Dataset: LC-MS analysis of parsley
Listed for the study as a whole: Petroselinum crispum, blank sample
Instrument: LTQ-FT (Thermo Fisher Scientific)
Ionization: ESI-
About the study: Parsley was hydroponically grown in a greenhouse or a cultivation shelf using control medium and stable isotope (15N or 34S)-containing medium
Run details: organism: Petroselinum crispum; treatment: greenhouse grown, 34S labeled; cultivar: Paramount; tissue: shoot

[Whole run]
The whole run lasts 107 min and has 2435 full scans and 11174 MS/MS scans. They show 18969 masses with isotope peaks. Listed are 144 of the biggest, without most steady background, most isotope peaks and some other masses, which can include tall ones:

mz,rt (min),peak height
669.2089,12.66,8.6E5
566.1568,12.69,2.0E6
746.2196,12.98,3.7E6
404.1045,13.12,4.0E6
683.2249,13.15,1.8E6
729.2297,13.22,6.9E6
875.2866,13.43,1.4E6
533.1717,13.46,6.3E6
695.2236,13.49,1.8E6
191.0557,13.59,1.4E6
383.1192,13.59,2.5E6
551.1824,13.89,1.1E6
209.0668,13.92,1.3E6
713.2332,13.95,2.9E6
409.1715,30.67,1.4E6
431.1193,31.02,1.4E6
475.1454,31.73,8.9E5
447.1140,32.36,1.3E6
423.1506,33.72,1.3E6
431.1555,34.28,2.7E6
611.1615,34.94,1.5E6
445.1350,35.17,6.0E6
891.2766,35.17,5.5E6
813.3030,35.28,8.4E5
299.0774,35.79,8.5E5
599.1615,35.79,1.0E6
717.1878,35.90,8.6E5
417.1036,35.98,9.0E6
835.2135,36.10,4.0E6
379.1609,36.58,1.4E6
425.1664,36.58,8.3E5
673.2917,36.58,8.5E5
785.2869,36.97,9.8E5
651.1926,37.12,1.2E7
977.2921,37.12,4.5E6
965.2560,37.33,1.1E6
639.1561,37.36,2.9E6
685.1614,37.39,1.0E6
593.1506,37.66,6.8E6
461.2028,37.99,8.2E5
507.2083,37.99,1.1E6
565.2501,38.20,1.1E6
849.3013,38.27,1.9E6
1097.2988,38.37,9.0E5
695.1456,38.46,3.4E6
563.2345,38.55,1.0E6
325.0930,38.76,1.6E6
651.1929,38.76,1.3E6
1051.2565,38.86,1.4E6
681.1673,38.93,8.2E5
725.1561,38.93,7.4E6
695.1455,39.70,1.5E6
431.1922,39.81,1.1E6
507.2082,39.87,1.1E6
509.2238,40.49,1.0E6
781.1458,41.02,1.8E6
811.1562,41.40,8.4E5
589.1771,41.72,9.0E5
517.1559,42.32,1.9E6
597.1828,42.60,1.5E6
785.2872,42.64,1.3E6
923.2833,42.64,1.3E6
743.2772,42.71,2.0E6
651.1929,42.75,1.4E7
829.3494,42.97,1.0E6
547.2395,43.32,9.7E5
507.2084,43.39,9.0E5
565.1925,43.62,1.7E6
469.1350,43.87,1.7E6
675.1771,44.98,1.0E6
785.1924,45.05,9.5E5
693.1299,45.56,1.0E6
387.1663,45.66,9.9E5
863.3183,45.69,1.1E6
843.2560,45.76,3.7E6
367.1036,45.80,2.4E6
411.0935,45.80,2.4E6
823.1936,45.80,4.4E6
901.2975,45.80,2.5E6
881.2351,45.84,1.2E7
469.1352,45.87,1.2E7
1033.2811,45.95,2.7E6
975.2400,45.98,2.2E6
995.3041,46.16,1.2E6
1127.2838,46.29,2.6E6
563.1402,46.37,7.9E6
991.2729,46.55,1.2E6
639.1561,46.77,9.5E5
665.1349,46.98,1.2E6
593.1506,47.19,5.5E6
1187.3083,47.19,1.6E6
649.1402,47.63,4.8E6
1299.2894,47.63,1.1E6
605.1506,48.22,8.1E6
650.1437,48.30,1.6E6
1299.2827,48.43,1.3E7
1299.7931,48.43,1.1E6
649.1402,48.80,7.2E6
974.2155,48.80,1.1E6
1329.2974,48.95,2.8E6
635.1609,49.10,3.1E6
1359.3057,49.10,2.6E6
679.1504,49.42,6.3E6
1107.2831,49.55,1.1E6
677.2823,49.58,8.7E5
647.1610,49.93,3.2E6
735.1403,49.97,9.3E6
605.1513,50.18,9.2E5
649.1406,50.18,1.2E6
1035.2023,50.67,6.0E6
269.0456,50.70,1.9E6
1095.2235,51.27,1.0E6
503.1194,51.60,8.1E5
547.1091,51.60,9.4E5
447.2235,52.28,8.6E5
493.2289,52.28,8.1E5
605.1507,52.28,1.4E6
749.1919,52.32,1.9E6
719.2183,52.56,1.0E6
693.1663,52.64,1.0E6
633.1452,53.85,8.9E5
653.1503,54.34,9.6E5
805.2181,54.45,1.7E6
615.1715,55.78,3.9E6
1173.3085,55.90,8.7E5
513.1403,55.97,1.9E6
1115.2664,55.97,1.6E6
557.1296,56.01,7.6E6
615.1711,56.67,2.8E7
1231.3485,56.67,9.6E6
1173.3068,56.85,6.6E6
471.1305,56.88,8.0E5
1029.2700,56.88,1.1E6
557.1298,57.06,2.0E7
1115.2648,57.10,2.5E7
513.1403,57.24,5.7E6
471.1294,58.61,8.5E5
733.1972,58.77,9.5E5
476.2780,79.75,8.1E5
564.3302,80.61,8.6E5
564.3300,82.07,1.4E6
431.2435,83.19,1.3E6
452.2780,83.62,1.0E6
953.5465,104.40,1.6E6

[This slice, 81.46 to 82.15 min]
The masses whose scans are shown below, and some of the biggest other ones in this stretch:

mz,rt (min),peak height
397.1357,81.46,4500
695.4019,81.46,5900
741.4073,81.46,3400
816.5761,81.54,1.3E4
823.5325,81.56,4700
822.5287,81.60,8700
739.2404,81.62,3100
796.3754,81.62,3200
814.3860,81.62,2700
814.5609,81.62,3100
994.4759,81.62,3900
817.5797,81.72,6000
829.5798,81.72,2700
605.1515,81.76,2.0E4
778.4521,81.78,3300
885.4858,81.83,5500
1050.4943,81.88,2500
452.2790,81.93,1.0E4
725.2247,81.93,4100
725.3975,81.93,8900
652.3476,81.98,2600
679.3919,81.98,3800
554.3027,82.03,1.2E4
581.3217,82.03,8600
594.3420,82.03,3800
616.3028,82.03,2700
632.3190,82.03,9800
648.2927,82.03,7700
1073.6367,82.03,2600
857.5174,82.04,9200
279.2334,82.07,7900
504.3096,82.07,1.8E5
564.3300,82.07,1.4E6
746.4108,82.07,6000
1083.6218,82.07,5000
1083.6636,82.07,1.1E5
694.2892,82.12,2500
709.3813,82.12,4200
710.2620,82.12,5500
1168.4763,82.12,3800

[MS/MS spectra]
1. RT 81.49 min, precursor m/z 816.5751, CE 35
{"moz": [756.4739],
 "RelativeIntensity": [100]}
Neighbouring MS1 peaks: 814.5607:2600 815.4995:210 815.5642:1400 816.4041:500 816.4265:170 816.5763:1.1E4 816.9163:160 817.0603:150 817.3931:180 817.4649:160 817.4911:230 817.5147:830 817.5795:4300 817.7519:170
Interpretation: Best ion formula, uncertain: C44H83NO10P-. Some main peaks are unassigned, so the spectrum may be mixed.

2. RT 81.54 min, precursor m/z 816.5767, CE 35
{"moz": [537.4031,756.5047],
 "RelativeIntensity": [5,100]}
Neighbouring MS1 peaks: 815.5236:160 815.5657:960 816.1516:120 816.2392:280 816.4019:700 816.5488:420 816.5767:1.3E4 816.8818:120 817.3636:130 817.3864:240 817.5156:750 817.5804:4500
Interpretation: Best ion formula, uncertain: C44H83NO10P-. Some main peaks are unassigned, so the spectrum may be mixed.

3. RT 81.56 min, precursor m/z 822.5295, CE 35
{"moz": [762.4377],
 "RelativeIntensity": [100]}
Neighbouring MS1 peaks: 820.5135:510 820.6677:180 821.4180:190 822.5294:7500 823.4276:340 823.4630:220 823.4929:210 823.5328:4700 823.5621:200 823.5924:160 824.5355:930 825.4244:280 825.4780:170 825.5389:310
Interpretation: Best ion formula, uncertain: C45H77NO10P-. Some main peaks are unassigned, so the spectrum may be mixed.

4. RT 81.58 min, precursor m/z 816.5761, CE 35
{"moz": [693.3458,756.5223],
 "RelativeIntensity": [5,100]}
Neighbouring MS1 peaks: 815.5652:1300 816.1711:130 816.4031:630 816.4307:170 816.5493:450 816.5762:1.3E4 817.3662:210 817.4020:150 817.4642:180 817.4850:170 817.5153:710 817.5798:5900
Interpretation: Composition C44H83NO10P-; not identified further.

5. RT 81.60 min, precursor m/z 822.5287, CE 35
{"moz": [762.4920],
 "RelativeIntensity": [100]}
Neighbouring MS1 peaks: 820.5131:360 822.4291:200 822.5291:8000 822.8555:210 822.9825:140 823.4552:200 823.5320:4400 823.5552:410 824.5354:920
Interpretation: Best ion formula, uncertain: C45H77NO10P-. Some main peaks are unassigned, so the spectrum may be mixed.

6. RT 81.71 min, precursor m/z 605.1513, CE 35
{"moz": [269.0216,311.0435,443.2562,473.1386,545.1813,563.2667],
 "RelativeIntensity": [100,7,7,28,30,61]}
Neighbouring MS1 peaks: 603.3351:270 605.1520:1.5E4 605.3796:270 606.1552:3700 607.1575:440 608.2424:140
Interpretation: Best ion formula, uncertain: C28H29O15-. This scan alone may not settle the call. Some main peaks are unassigned, so the spectrum may be mixed.

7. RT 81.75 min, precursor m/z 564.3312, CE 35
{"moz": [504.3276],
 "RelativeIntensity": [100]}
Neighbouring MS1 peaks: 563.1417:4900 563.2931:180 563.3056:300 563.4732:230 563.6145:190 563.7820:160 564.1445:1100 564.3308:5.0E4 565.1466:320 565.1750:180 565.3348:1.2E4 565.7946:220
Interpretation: Best ion formula, uncertain: C27H51NO9P-. This scan alone may not settle the call.

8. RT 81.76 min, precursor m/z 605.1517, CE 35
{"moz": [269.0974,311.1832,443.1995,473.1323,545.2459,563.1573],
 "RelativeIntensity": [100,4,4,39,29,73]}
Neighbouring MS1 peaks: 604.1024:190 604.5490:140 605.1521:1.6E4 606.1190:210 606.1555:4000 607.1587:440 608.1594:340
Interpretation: Best ion formula, uncertain: C28H29O15-. This scan alone may not settle the call. (p = 0.70).
Peak formulas, by exact mass:
  m/z 473.1323 C20H25O13-
  m/z 269.0974 C20H13O-

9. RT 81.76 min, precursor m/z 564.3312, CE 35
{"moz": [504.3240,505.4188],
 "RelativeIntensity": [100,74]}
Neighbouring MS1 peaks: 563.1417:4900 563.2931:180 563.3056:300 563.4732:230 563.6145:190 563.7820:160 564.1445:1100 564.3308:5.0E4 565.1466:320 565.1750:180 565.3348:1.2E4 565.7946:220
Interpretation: Best ion formula, uncertain: C27H51NO9P-. This scan alone may not settle the call. (p = 0.84)

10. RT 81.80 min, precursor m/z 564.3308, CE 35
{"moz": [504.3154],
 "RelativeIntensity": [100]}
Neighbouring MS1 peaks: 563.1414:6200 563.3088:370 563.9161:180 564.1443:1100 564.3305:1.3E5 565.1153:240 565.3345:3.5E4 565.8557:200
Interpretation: Best ion formula, uncertain: C27H51NO9P-. This scan alone may not settle the call.

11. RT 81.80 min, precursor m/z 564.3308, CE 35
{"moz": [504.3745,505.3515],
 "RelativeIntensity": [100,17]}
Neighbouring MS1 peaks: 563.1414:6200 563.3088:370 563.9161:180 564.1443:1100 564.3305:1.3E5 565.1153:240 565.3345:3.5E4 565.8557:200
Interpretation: Best ion formula, uncertain: C27H51NO9P-. This scan alone may not settle the call. Some main peaks are unassigned, so the spectrum may be mixed.

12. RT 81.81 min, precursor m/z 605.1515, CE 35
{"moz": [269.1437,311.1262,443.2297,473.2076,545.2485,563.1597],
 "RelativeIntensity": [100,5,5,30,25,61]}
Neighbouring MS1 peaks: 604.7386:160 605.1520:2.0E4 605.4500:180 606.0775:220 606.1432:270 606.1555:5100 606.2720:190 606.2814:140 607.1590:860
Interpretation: Best ion formula, uncertain: C28H29O15-. This scan alone may not settle the call. Some main peaks are unassigned, so the spectrum may be mixed.

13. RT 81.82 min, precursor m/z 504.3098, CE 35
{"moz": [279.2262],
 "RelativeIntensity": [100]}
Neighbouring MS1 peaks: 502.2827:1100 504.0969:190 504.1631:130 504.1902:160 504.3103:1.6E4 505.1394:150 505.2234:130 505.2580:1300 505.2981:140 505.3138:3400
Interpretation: Best ion formula, uncertain: C25H47NO7P-. This scan alone may not settle the call.

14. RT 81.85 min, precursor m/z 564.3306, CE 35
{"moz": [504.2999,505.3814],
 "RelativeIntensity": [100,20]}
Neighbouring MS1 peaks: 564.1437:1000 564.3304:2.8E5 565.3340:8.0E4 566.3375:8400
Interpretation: Best ion formula, uncertain: C27H51NO9P-. This scan alone may not settle the call. Some main peaks are unassigned, so the spectrum may be mixed.

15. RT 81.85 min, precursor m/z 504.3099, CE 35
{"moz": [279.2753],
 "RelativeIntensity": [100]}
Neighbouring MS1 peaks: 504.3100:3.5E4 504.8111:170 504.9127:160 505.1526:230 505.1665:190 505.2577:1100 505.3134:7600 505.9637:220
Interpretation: Best ion formula, uncertain: C25H47NO7P-. This scan alone may not settle the call.

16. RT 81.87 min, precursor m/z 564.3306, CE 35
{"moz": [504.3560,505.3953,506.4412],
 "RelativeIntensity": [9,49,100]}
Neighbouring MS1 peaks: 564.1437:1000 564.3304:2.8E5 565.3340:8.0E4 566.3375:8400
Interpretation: Best ion formula, uncertain: C27H51NO9P-. Some main peaks are unassigned, so the spectrum may be mixed.

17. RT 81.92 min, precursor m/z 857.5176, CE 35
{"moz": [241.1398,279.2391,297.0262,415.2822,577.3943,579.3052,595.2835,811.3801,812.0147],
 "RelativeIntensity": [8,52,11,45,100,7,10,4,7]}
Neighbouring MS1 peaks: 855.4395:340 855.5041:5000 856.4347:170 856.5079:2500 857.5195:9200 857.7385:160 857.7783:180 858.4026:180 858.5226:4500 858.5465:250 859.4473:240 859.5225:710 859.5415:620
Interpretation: Best ion formula, uncertain: C45H78O13P-. (p = 0.55).
Peak formulas, by exact mass:
  m/z 577.3943 C30H57O10-
  m/z 415.2822 C19H44O7P-
  m/z 297.0262 C12H9O9-

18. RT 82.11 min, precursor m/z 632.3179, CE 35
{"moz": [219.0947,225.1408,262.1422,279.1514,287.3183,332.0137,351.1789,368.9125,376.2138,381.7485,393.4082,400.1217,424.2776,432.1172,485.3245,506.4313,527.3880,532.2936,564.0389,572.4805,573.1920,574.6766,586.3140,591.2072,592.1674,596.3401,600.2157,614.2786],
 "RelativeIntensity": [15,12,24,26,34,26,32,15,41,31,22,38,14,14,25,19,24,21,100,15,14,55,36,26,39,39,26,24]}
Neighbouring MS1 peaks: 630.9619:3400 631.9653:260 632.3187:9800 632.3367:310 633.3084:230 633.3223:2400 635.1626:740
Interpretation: This mass peaks at the same time as that of scan 7, and together they fit one molecule, C26H50NO7P, as [M+HCOO]- there and [M+HCOO+HCOONa]- here. Going by this scan only: Mass differences fit HCl to 596.3401, CH2O2 to 586.3140. No formula scored well. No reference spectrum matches.

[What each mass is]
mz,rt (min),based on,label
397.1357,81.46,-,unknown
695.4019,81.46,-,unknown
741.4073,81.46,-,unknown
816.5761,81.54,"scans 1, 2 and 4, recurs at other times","tentatively C44H83NO10P- (the spectrum may be mixed) (perhaps background, or a peak's tail)"
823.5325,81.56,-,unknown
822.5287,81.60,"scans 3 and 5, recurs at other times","tentatively C45H77NO10P- (the spectrum may be mixed) (perhaps background, or a peak's tail)"
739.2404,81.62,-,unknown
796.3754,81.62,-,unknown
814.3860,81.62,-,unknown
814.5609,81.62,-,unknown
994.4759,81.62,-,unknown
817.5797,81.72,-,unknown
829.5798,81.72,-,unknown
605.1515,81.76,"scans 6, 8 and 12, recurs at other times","tentatively C28H29O15- (the spectrum may be mixed) (perhaps background, or a peak's tail)"
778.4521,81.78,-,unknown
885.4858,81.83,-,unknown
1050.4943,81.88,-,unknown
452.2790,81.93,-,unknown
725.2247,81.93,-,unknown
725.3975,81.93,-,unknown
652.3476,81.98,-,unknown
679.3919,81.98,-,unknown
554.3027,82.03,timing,probably [M+Cl]- of the molecule that gives 564.3300 (tentatively C26H50NO7P)
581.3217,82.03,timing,probably [M+NO3]- of the molecule that gives 564.3300 (tentatively C26H50NO7P)
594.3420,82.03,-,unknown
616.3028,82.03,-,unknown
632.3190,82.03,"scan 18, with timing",probably [M+HCOO+HCOONa]- of the molecule that gives 564.3300 (tentatively C26H50NO7P)
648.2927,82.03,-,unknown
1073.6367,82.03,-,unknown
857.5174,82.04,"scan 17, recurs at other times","tentatively C45H78O13P- (perhaps background, or a peak's tail)"
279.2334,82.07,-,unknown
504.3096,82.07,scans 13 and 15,tentatively C25H47NO7P-
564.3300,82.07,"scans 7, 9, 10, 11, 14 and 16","tentatively C27H51NO9P-, which with 554.3027, 581.3217 and 632.3190 fits [M+HCOO]- of C26H50NO7P"
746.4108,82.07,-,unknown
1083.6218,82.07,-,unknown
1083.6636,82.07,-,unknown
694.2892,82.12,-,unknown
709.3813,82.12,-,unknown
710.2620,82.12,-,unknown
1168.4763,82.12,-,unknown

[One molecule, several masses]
- At 82.07 min, 4 masses probably come from one molecule, C26H50NO7P: 564.3300 [M+HCOO]-, 554.3027 [M+Cl]-, 581.3217 [M+NO3]- and 632.3190 [M+HCOO+HCOONa]-.